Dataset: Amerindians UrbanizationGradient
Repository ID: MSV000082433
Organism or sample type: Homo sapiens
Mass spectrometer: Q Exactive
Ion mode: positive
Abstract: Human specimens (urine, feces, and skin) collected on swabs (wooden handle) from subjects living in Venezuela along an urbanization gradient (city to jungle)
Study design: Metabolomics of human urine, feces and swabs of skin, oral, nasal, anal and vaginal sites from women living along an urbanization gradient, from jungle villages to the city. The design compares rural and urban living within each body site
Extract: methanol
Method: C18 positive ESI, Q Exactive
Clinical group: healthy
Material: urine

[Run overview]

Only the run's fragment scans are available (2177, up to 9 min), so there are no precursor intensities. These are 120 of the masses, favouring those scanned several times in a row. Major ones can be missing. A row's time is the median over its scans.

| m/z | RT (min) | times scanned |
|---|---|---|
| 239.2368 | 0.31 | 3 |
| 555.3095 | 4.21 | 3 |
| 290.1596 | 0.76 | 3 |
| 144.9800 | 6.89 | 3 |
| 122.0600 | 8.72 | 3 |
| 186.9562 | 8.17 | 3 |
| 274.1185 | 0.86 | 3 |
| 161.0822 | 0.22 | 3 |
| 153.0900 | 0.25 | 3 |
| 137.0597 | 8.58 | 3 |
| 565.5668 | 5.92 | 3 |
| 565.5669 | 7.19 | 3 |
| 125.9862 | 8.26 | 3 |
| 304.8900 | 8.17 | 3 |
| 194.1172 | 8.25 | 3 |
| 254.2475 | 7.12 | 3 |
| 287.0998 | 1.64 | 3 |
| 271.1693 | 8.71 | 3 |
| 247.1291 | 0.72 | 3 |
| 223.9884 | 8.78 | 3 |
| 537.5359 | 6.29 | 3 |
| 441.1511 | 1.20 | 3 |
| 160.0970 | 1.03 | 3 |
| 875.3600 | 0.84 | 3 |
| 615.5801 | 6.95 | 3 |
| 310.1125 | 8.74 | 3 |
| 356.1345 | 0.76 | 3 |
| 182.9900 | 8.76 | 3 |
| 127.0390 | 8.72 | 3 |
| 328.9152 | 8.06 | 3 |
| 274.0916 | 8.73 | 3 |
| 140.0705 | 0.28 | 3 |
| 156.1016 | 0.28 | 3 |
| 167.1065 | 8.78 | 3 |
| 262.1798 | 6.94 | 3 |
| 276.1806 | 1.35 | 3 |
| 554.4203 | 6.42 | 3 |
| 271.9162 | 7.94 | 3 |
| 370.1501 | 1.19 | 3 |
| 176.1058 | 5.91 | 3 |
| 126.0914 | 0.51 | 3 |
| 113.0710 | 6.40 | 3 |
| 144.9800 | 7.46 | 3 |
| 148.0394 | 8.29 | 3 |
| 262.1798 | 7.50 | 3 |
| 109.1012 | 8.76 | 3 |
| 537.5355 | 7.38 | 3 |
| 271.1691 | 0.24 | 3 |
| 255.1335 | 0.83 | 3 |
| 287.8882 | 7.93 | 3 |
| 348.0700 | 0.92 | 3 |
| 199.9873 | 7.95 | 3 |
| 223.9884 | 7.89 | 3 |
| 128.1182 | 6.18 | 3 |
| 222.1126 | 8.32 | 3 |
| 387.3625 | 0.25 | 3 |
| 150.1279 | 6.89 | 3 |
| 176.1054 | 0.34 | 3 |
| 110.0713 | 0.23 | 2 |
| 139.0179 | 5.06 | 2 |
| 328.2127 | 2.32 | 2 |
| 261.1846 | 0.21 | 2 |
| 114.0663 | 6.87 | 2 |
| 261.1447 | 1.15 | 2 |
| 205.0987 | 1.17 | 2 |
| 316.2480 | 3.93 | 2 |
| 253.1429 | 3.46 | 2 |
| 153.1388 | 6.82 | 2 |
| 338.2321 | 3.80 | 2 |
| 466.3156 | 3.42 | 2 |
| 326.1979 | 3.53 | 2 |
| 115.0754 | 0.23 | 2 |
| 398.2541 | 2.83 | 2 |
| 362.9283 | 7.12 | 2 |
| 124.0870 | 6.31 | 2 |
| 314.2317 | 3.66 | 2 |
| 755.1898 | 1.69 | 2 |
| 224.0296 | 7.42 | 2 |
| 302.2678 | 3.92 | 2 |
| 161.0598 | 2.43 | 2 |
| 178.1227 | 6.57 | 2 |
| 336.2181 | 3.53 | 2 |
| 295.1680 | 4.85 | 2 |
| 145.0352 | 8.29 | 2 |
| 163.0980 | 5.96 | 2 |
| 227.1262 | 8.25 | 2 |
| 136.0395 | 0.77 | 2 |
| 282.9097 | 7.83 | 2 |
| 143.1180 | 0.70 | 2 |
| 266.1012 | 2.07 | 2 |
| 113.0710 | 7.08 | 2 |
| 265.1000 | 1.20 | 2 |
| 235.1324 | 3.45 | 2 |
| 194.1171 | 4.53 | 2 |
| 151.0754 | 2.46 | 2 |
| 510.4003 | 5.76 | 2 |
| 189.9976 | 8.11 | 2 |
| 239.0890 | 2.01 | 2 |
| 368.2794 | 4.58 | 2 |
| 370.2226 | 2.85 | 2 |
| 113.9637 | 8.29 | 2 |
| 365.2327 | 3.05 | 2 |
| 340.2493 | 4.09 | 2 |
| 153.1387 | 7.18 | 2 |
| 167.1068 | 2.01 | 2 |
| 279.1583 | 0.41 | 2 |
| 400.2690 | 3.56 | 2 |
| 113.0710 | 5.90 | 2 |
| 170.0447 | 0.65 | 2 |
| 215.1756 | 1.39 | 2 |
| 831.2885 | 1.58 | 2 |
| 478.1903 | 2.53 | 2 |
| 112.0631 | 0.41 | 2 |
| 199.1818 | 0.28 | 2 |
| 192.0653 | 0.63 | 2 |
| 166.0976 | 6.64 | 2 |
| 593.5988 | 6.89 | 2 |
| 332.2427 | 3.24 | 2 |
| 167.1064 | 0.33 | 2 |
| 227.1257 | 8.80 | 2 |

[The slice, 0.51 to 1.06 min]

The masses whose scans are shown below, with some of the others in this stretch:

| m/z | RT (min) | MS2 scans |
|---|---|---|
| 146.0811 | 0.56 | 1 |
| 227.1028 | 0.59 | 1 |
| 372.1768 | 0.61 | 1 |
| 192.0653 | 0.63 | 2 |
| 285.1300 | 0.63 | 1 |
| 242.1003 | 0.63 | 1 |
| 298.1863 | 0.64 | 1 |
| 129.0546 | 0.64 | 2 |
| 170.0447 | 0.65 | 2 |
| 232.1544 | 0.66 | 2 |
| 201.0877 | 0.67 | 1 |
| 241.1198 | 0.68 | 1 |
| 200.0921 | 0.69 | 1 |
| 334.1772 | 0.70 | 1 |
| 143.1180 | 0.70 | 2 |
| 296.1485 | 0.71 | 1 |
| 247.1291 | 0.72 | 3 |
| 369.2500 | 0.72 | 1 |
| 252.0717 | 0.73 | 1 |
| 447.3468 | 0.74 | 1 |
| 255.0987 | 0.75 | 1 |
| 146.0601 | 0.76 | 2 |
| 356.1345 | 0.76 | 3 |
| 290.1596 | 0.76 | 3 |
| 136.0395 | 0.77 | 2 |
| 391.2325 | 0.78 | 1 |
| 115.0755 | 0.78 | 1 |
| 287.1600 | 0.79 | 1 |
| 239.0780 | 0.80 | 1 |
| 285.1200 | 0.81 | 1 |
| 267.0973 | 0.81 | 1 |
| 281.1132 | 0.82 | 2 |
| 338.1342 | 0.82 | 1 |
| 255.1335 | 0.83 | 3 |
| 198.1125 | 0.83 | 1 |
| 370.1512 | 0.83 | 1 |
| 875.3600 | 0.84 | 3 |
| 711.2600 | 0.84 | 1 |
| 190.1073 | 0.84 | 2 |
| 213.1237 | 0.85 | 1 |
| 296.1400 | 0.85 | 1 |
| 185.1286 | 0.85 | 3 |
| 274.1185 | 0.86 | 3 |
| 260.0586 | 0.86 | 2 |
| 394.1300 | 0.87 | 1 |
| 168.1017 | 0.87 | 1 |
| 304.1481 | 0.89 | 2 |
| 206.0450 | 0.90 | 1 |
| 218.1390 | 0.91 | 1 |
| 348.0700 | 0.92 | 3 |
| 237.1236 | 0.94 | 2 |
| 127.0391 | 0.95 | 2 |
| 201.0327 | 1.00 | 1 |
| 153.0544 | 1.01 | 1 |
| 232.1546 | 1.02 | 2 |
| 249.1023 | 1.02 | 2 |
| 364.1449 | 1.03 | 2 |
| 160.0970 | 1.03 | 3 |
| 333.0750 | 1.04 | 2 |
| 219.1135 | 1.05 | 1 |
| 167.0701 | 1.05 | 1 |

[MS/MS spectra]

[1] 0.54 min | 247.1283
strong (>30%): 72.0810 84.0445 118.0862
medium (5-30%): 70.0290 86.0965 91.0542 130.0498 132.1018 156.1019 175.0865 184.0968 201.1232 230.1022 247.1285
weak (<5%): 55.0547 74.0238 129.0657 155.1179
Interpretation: Tentatively gamma-glutamylvaline, CC(C)C(NC(=O)CCC(N)C(=O)O)C(=O)O (C10H18N2O5, [M+H]+). Class: Carboxylic acids and derivatives.
Assigned peaks:
- 70.0290: C3H4NO+
- 72.0810: C4H10N+
- 74.0238: C2H4NO2+
- 84.0445: C4H6NO+
- 86.0965: C5H12N+
- 91.0542: C7H7+
- 118.0862: C5H12NO2+
- 130.0498: C5H8NO3+
- 132.1018: C6H14NO2+
- 156.1019: C8H14NO2+ (C2H5NO3 lost)
- 175.0865: C10H11N2O+
- 184.0968: C9H14NO3+ (CH5NO2 lost)
- 201.1232: C9H17N2O3+ (CH2O2 lost)
- 230.1022: C10H16NO5+ (NH3 lost)
- 247.1285: C10H19N2O5+ (precursor)
Candidates for C10H18N2O5 [M+H]+, with the chance of each:
- 0.68 gamma-glutamylvaline, CC(C)C(NC(=O)CCC(N)C(=O)O)C(=O)O
- 0.04 2-amino-5-[[(1S)-1-carboxybutyl]amino]-5-oxopentanoic acid, CCCC(NC(=O)CCC(N)C(=O)O)C(=O)O
- 0.28 something else

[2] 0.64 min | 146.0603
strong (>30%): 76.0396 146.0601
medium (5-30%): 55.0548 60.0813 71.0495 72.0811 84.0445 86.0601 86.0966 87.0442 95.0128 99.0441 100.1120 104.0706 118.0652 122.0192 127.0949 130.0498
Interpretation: Best ion formula, uncertain: C9H8NO+. May be an in-source fragment.

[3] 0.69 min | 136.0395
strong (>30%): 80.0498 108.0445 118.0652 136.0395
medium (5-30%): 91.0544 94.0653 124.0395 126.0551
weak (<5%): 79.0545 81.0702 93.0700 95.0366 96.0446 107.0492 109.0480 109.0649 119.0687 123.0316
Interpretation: Tentatively 5-Aminosalicylic acid, Nc1ccc(O)c(C(=O)O)c1 (C7H7NO3, [M+H-H2O]+). Class: Benzene and substituted derivatives.
Assigned peaks:
- 80.0498: C5H6N+ (C2O2 lost)
- 108.0445: C6H6NO+ (CO lost)
- 136.0395: C7H6NO2+ (precursor)
Candidates for C7H7NO3 [M+H-H2O]+, with the chance of each:
- 0.62 5-Aminosalicylic acid, Nc1ccc(O)c(C(=O)O)c1
- 0.06 3-Hydroxyanthranilic acid, Nc1c(O)cccc1C(=O)O
- 0.04 3-aminosalicylic acid, Nc1cccc(C(=O)O)c1O
- 0.28 something else

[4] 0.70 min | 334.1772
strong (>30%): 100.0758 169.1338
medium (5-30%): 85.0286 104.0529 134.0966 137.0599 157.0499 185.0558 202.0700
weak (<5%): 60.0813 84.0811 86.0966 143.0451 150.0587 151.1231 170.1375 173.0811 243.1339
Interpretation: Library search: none. Formula: undetermined. By mass alone: 169.1338 C9H17N2O+, 134.0966 C9H12N+, 100.0758 C5H10NO+, 85.0286 C4H5O2+.

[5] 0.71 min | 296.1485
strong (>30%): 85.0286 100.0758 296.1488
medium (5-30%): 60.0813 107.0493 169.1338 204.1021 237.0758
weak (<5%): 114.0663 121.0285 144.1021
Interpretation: Ion C15H22NO5+, likely [M+H]+ of C15H21NO5; structure open.
Assigned peaks:
- 60.0813: C3H10N+
- 85.0286: C4H5O2+
- 100.0758: C5H10NO+
- 107.0493: C7H7O+
- 204.1021: C12H14NO2+ (C3H8O3 lost)
- 237.0758: C12H13O5+ (C3H9N lost)
- 296.1488: C15H22NO5+ (precursor)
Candidates for C15H21NO5 [M+H]+, with the chance of each:
- 0.26 4-hydroxyphenylacetoylcarnitine, C[N+](C)(C)CC(CC(=O)[O-])OC(=O)Cc1ccc(O)cc1
- 0.74 something else

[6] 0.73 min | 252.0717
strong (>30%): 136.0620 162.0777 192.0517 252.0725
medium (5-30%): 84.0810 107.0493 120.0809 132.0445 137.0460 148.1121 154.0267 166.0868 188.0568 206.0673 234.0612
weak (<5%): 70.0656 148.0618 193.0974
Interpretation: Tentatively 2-(9H-purin-6-ylamino)butanedioic acid, O=C(O)CC(Nc1ncnc2[nH]cnc12)C(=O)O (C9H9N5O4, [M+H]+). Class: Carboxylic acids and derivatives.
Assigned peaks:
- 136.0620: C5H6N5+
- 137.0460: C5H5N4O+
- 148.0618: C6H6N5+
- 162.0777: C7H8N5+ (C2H2O4 lost)
- 188.0568: C8H6N5O+ (CH2O2 + H2O lost)
- 192.0517: C7H6N5O2+ (C2H4O2 lost)
- 206.0673: C8H8N5O2+ (CH2O2 lost)
- 234.0612: C9H8N5O3+ (H2O lost)
- 252.0725: C9H10N5O4+ (precursor)
Candidates for C9H9N5O4 [M+H]+, with the chance of each:
- 0.58 2-(9H-purin-6-ylamino)butanedioic acid, O=C(O)CC(Nc1ncnc2[nH]cnc12)C(=O)O
- 0.42 something else

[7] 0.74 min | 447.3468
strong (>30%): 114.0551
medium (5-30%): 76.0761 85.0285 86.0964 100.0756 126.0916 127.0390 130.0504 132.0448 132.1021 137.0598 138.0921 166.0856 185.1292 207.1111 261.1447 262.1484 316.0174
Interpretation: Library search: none. Formula: undetermined. By mass alone: 138.0921 C8H12NO+, 132.1021 C6H14NO2+, 130.0504 C5H8NO3+, 127.0390 C6H7O3+, 126.0916 C7H12NO+, 114.0551 C5H8NO2+, 86.0964 C5H12N+, 85.0285 C4H5O2+, 76.0761 C3H10NO+. Possible markers: 86.0964 (leucine or isoleucine immonium).

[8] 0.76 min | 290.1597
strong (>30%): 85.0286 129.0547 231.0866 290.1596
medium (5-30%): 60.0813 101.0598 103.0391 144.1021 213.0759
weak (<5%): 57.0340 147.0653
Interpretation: A weak lead: CAR 6:1;O2, C13H23NO6, [M+H]+.
Assigned peaks:
- 60.0813: C3H10N+
- 85.0286: C4H5O2+
- 101.0598: C5H9O2+
- 103.0391: C4H7O3+
- 129.0547: C6H9O3+
- 144.1021: C7H14NO2+
- 213.0759: C10H13O5+
- 231.0866: C10H15O6+ (C3H9N lost)
- 290.1596: C13H24NO6+ (precursor)

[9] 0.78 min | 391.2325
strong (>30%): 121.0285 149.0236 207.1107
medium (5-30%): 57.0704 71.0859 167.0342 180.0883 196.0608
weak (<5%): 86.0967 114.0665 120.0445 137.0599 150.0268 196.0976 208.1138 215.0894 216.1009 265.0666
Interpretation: Best ion formula, uncertain: C18H32N4NaO4+.
Assigned peaks:
- 57.0704: C4H9+
- 71.0859: C5H11+
- 121.0285: C7H5O2+
- 137.0599: C8H9O2+
- 149.0236: C8H5O3+
- 167.0342: C8H7O4+
- 196.0608: C9H10NO4+
- 207.1107: C9H16N2NaO2+

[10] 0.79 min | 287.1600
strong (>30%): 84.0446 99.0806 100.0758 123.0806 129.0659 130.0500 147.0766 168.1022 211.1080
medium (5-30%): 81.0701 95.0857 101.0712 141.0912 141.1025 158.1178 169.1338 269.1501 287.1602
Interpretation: Ion C13H23N2O5+, likely [M+H]+ of C13H22N2O5; structure open. Class: Carboxylic acids and derivatives.
Assigned peaks:
- 81.0701: C6H9+
- 84.0446: C4H6NO+
- 95.0857: C7H11+
- 99.0806: C6H11O+
- 100.0758: C5H10NO+
- 101.0712: C4H9N2O+
- 123.0806: C8H11O+
- 129.0659: C5H9N2O2+
- 130.0500: C5H8NO3+
- 141.0912: C8H13O2+
- 141.1025: C7H13N2O+
- 147.0766: C5H11N2O3+
- 158.1178: C8H16NO2+
- 168.1022: C9H14NO2+
- 169.1338: C9H17N2O+
- 211.1080: C10H15N2O3+ (C3H8O2 lost)
- 269.1501: C13H21N2O4+ (H2O lost)
- 287.1602: C13H23N2O5+ (precursor)

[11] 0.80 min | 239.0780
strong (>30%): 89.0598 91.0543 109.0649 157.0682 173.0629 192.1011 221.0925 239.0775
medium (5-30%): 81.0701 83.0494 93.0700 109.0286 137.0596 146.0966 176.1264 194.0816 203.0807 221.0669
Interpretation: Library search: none. Formula: undetermined. Mass differences fit H2O to 221.0669. By mass alone: 146.0966 C10H12N+, 109.0649 C7H9O+, 109.0286 C6H5O2+, 93.0700 C7H9+, 91.0543 C7H7+, 89.0598 C4H9O2+, 83.0494 C5H7O+, 81.0701 C6H9+. Possible markers: 91.0543 (benzyl or tropylium), 89.0598 (polyethylene glycol unit).

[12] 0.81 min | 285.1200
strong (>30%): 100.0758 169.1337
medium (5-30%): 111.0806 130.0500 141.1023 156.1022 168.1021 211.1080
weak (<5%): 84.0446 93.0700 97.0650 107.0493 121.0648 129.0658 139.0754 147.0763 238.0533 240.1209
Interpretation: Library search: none. Formula candidates: C11H17N4O5+, score 0.10. By mass alone: 156.1022 C8H14NO2+, 141.1023 C7H13N2O+, 130.0500 C5H8NO3+, 111.0806 C7H11O+, 100.0758 C5H10NO+.

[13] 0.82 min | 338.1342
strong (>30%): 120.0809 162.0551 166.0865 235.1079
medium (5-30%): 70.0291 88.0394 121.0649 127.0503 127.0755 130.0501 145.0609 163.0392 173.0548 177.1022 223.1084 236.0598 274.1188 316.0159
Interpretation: [M+H]+ of C15H19N3O6; a weak lead is Asp-Gly-Phe, NC(CC(=O)O)C(=O)NCC(=O)NC(Cc1ccccc1)C(=O)O or something close to it.
Assigned peaks:
- 70.0291: C3H4NO+
- 88.0394: C3H6NO2+
- 120.0809: C8H10N+
- 121.0649: C8H9O+
- 127.0503: C5H7N2O2+
- 127.0755: C7H11O2+
- 130.0501: C5H8NO3+
- 145.0609: C5H9N2O3+
- 162.0551: C9H8NO2+
- 163.0392: C9H7O3+
- 166.0865: C9H12NO2+
- 173.0548: C6H9N2O4+
- 177.1022: C10H13N2O+
- 223.1084: C11H15N2O3+
- 235.1079: C12H15N2O3+
- 274.1188: C14H16N3O3+ (CH2O2 + H2O lost)
Candidates for C15H19N3O6 [M+H]+, with the chance of each:
- 0.14 Asp-Gly-Phe, NC(CC(=O)O)C(=O)NCC(=O)NC(Cc1ccccc1)C(=O)O
- 0.03 Gly-Asp-Phe, NCC(=O)NC(CC(=O)O)C(=O)NC(Cc1ccccc1)C(=O)O
- 0.83 something else

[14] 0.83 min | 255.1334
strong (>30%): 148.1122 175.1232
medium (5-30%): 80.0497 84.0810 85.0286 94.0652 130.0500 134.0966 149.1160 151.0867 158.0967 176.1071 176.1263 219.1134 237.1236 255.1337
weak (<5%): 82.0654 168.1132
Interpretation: Tentatively pyrraline, NC(CCCCn1c(C=O)ccc1CO)C(=O)O (C12H18N2O4, [M+H]+). Class: Carboxylic acids and derivatives.
Assigned peaks:
- 80.0497: C5H6N+
- 82.0654: C5H8N+
- 84.0810: C5H10N+
- 85.0286: C4H5O2+
- 94.0652: C6H8N+
- 130.0500: C5H8NO3+
- 134.0966: C9H12N+
- 148.1122: C10H14N+
- 151.0867: C8H11N2O+
- 158.0967: C11H12N+
- 175.1232: C11H15N2+ (CH4O4 lost)
- 176.1071: C11H14NO+ (CH5NO3 lost)
- 219.1134: C12H15N2O2+ (2 H2O lost)
- 237.1236: C12H17N2O3+ (H2O lost)
- 255.1337: C12H19N2O4+ (precursor)
Candidates for C12H18N2O4 [M+H]+, with the chance of each:
- 0.68 pyrraline, NC(CCCCn1c(C=O)ccc1CO)C(=O)O
- 0.04 NC(CCCCc1cc(CO)[nH]c1C=O)C(=O)O
- 0.28 something else

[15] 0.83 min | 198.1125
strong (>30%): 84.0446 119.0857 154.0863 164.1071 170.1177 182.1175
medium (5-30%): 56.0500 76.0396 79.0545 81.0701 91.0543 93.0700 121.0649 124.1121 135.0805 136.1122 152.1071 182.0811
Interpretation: Composition C10H16NO3+; not identified further.
Assigned peaks:
- 56.0500: C3H6N+
- 76.0396: C2H6NO2+
- 79.0545: C6H7+
- 81.0701: C6H9+
- 84.0446: C4H6NO+
- 91.0543: C7H7+
- 93.0700: C7H9+
- 119.0857: C9H11+ (CH5NO3 lost)
- 121.0649: C8H9O+ (C2H7NO2 lost)
- 124.1121: C8H14N+ (C2H2O3 lost)
- 135.0805: C9H11O+ (CH5NO2 lost)
- 136.1122: C9H14N+ (CH2O3 lost)
- 152.1071: C9H14NO+ (CH2O2 lost)
- 154.0863: C8H12NO2+ (C2H4O lost)
- 170.1177: C9H16NO2+ (CO lost)
- 182.0811: C9H12NO3+ (CH4 lost)

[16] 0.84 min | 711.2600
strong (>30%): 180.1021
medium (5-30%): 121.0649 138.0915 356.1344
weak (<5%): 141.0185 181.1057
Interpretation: Best ion formula, uncertain: C32H43N2O16+. Another ion of the same compound would help confirm this.
Assigned peaks:
- 121.0649: C8H9O+
- 138.0915: C8H12NO+
- 180.1021: C10H14NO2+
- 356.1344: C16H22NO8+

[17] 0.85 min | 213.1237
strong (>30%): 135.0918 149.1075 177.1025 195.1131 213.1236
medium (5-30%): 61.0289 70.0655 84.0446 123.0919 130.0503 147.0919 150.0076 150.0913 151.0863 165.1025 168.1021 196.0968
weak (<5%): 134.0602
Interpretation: Ion C10H17N2O3+, likely [M+H]+ of C10H16N2O3; structure open. A better scan would help confirm this.
Assigned peaks:
- 61.0289: C2H5O2+
- 70.0655: C4H8N+
- 84.0446: C4H6NO+
- 123.0919: C7H11N2+ (C3H6O3 lost)
- 130.0503: C5H8NO3+ (C5H9N lost)
- 134.0602: C8H8NO+
- 135.0918: C8H11N2+ (C2H6O3 lost)
- 147.0919: C9H11N2+
- 149.1075: C9H13N2+ (CH2O2 + H2O lost)
- 150.0913: C9H12NO+ (CH5NO2 lost)
- 151.0863: C8H11N2O+ (C2H6O2 lost)
- 165.1025: C9H13N2O+ (CH4O2 lost)
- 168.1021: C9H14NO2+ (CH3NO lost)
- 177.1025: C10H13N2O+ (2 H2O lost)
- 195.1131: C10H15N2O2+ (H2O lost)
- 196.0968: C10H14NO3+ (NH3 lost)
- 213.1236: C10H17N2O3+ (precursor)

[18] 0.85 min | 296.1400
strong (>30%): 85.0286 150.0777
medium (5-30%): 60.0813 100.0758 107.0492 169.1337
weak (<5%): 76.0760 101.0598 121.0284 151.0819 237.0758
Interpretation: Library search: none. Formula: undetermined. By mass alone: 107.0492 C7H7O+, 100.0758 C5H10NO+, 85.0286 C4H5O2+, 60.0813 C3H10N+. Possible markers: 85.0286 (the acylcarnitine marker).

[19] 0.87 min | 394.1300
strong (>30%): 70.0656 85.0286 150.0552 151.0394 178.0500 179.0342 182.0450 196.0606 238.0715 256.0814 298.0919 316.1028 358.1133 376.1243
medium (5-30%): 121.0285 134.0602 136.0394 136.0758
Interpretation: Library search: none. Formula candidates: C13H25NNaO11+, score 0.13. By mass alone: 136.0758 C8H10NO+, 85.0286 C4H5O2+, 70.0656 C4H8N+. Possible markers: 136.0758 (tyrosine immonium), 70.0656 (proline immonium).

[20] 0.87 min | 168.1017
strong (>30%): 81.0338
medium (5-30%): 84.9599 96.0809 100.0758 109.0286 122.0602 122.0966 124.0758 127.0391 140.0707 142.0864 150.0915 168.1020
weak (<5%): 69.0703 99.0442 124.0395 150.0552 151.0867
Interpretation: Composition C9H14NO2+; not identified further.
Assigned peaks:
- 69.0703: C5H9+ (C4H5NO2 lost)
- 81.0338: C5H5O+ (C4H9NO lost)
- 96.0809: C6H10N+ (C3H4O2 lost)
- 100.0758: C5H10NO+ (C4H4O lost)
- 109.0286: C6H5O2+ (C3H9N lost)
- 122.0602: C7H8NO+ (C2H6O lost)
- 122.0966: C8H12N+ (CH2O2 lost)
- 124.0758: C7H10NO+ (C2H4O lost)
- 140.0707: C7H10NO2+ (C2H4 lost)
- 142.0864: C7H12NO2+ (C2H2 lost)
- 150.0915: C9H12NO+ (H2O lost)
- 168.1020: C9H14NO2+ (precursor)

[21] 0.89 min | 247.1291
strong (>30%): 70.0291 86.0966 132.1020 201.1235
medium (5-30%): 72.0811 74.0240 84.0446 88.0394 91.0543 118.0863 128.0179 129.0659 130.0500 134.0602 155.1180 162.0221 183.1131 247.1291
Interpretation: Ion C10H19N2O5+, likely [M+H]+ of C10H18N2O5; structure open.
Assigned peaks:
- 70.0291: C3H4NO+
- 72.0811: C4H10N+
- 74.0240: C2H4NO2+
- 84.0446: C4H6NO+
- 86.0966: C5H12N+
- 88.0394: C3H6NO2+
- 91.0543: C7H7+
- 118.0863: C5H12NO2+
- 129.0659: C5H9N2O2+
- 130.0500: C5H8NO3+
- 132.1020: C6H14NO2+
- 134.0602: C8H8NO+
- 155.1180: C8H15N2O+ (C2H4O4 lost)
- 183.1131: C9H15N2O2+ (CH2O2 + H2O lost)
- 201.1235: C9H17N2O3+ (CH2O2 lost)
- 247.1291: C10H19N2O5+ (precursor)
Candidates for C10H18N2O5 [M+H]+, with the chance of each:
- 0.43 beta-Aspartylleucine, CC(C)CC(NC(=O)CC(N)C(=O)O)C(=O)O
- 0.03 Asp-Ile, CCC(C)C(NC(=O)C(N)CC(=O)O)C(=O)O
- 0.54 something else

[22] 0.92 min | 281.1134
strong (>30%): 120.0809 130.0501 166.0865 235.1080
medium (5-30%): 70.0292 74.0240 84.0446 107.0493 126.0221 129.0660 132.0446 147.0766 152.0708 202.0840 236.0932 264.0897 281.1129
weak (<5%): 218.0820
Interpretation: Ion C13H17N2O5+, likely [M+H]+ of C13H16N2O5; structure open. Class: Carboxylic acids and derivatives.
Assigned peaks:
- 70.0292: C3H4NO+
- 74.0240: C2H4NO2+
- 84.0446: C4H6NO+
- 107.0493: C7H7O+
- 120.0809: C8H10N+
- 129.0660: C5H9N2O2+
- 130.0501: C5H8NO3+
- 132.0446: C8H6NO+
- 147.0766: C5H11N2O3+
- 152.0708: C8H10NO2+
- 166.0865: C9H12NO2+
- 218.0820: C12H12NO3+ (CH5NO2 lost)
- 235.1080: C12H15N2O3+ (CH2O2 lost)
- 281.1129: C13H17N2O5+ (precursor)
Candidates for C13H16N2O5 [M+H]+, with the chance of each:
- 0.10 3-hydroxyphenylacetoylglutamine, NC(=O)CCC(NC(=O)Cc1cccc(O)c1)C(=O)O
- 0.06 NC(=O)CCC(NC(=O)Cc1ccc(O)cc1)C(=O)O (in silico)
- 0.84 something else

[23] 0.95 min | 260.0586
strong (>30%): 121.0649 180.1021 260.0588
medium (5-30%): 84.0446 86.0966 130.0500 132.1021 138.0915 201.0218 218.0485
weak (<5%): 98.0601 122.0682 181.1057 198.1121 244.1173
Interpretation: [M+H]+ of C10H13NO5S, probably [4-(2-acetamidoethyl)phenyl] hydrogen sulfate, CC(=O)NCCc1ccc(OS(=O)(=O)O)cc1. Class: Organic sulfuric acids and derivatives.
Assigned peaks:
- 84.0446: C4H6NO+
- 121.0649: C8H9O+
- 130.0500: C5H8NO3+
- 138.0915: C8H12NO+
- 180.1021: C10H14NO2+ (*Oc1ccc(CCNC(C)=O)cc1)
- 201.0218: C8H9O4S+ (*CCc1ccc(OS(=O)(=O)O)cc1)
- 218.0485: C8H12NO4S+ (C2H2O lost)
- 260.0588: C10H14NO5S+ (precursor)
Candidates for C10H13NO5S [M+H]+, with the chance of each:
- 0.74 [4-(2-acetamidoethyl)phenyl] hydrogen sulfate, CC(=O)NCCc1ccc(OS(=O)(=O)O)cc1
- 0.26 something else

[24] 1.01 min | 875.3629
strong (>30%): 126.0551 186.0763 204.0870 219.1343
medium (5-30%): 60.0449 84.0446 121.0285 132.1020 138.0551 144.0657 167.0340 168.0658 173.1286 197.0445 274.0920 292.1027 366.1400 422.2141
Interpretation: Best ion formula, uncertain: C34H59N4O22+.
Assigned peaks:
- 60.0449: C2H6NO+
- 84.0446: C4H6NO+
- 121.0285: C7H5O2+
- 126.0551: C6H8NO2+
- 132.1020: C6H14NO2+
- 138.0551: C7H8NO2+
- 144.0657: C6H10NO3+
- 167.0340: C8H7O4+
- 168.0658: C8H10NO3+
- 173.1286: C8H17N2O2+
- 186.0763: C8H12NO4+
- 197.0445: C9H9O5+
- 204.0870: C8H14NO5+
- 219.1343: C9H19N2O4+
- 274.0920: C11H16NO7+
- 292.1027: C11H18NO8+
- 366.1400: C14H24NO10+
- 422.2141: C17H32N3O9+

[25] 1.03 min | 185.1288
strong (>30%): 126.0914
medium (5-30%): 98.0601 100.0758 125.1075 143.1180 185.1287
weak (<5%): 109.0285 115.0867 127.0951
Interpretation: Composition C9H17N2O2+; not identified further.
Assigned peaks:
- 98.0601: C5H8NO+ (C4H9NO lost)
- 100.0758: C5H10NO+ (C4H7NO lost)
- 125.1075: C7H13N2+ (C2H4O2 lost)
- 126.0914: C7H12NO+ (C2H5NO lost)
- 143.1180: C7H15N2O+ (C2H2O lost)
- 185.1287: C9H17N2O2+ (precursor)

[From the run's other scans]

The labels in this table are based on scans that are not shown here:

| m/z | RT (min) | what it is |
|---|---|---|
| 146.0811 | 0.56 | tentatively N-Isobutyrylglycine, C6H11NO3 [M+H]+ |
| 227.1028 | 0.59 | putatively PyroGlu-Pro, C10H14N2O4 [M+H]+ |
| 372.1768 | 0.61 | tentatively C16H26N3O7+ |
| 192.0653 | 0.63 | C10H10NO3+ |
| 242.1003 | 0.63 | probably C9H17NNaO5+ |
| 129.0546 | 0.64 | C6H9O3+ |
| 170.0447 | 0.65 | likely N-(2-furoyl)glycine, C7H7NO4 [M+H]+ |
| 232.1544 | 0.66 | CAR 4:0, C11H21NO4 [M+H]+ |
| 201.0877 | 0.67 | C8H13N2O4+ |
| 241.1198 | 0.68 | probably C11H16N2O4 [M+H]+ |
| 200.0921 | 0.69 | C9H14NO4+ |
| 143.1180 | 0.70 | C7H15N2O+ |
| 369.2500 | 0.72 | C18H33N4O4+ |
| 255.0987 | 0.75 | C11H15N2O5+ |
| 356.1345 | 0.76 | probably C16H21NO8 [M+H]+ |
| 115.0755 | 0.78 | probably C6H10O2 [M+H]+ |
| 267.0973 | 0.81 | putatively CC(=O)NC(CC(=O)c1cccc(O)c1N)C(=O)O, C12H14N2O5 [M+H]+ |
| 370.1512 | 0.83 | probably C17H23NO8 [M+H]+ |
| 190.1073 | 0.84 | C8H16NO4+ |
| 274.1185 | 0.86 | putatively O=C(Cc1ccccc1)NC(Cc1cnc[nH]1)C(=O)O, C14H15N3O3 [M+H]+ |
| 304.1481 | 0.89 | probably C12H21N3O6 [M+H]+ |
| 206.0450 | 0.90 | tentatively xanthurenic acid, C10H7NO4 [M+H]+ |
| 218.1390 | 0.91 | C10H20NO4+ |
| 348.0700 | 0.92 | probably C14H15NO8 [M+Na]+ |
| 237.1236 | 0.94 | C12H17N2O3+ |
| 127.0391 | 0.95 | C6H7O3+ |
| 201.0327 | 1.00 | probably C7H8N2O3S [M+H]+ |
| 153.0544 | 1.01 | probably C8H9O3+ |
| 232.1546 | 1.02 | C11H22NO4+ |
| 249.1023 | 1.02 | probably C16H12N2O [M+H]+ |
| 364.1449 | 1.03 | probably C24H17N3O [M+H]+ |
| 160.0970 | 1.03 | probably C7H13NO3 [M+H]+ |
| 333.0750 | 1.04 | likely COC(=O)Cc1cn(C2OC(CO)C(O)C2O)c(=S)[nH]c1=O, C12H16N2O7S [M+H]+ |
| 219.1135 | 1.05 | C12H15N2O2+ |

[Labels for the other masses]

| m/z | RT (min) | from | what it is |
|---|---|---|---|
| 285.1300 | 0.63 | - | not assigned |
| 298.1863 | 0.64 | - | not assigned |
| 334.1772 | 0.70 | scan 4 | not assigned |
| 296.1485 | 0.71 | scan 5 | probably C15H21NO5 [M+H]+ |
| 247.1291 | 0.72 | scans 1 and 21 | tentatively gamma-glutamylvaline, C10H18N2O5 [M+H]+ |
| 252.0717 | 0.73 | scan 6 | tentatively 2-(9H-purin-6-ylamino)butanedioic acid, C9H9N5O4 [M+H]+ |
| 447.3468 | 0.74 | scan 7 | not assigned |
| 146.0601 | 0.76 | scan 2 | tentatively C9H8NO+ |
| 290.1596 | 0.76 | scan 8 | tentatively CAR 6:1;O2, C13H23NO6 [M+H]+ |
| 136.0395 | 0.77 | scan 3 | tentatively 5-Aminosalicylic acid, C7H7NO3 [M+H-H2O]+ |
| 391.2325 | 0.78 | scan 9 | tentatively C18H32N4NaO4+ |
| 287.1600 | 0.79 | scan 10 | probably C13H22N2O5 [M+H]+ |
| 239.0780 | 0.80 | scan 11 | not assigned |
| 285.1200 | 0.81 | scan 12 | not assigned |
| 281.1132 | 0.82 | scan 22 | probably C13H16N2O5 [M+H]+ |
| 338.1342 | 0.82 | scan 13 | tentatively Asp-Gly-Phe or an isomer, C15H19N3O6 [M+H]+ |
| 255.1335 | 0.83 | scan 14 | tentatively pyrraline, C12H18N2O4 [M+H]+ |
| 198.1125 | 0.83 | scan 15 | C10H16NO3+ |
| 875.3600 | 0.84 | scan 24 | tentatively C34H59N4O22+ |
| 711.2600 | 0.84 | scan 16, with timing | probably [2M+H]+ of the molecule that gives 356.1345 (C16H21NO8) |
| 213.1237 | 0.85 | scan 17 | probably C10H16N2O3 [M+H]+ |
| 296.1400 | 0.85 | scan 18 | not assigned |
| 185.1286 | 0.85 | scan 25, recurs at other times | C9H17N2O2+ (perhaps background, or a peak's tail) |
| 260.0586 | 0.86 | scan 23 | likely [4-(2-acetamidoethyl)phenyl] hydrogen sulfate, C10H13NO5S [M+H]+ |
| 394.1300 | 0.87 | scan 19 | not assigned |
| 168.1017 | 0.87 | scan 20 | C9H14NO2+ |
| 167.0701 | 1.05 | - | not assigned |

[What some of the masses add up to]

- At 0.76 min, 2 masses probably come from one molecule, C16H21NO8: 356.1345 [M+H]+ and 711.2600 [2M+H]+.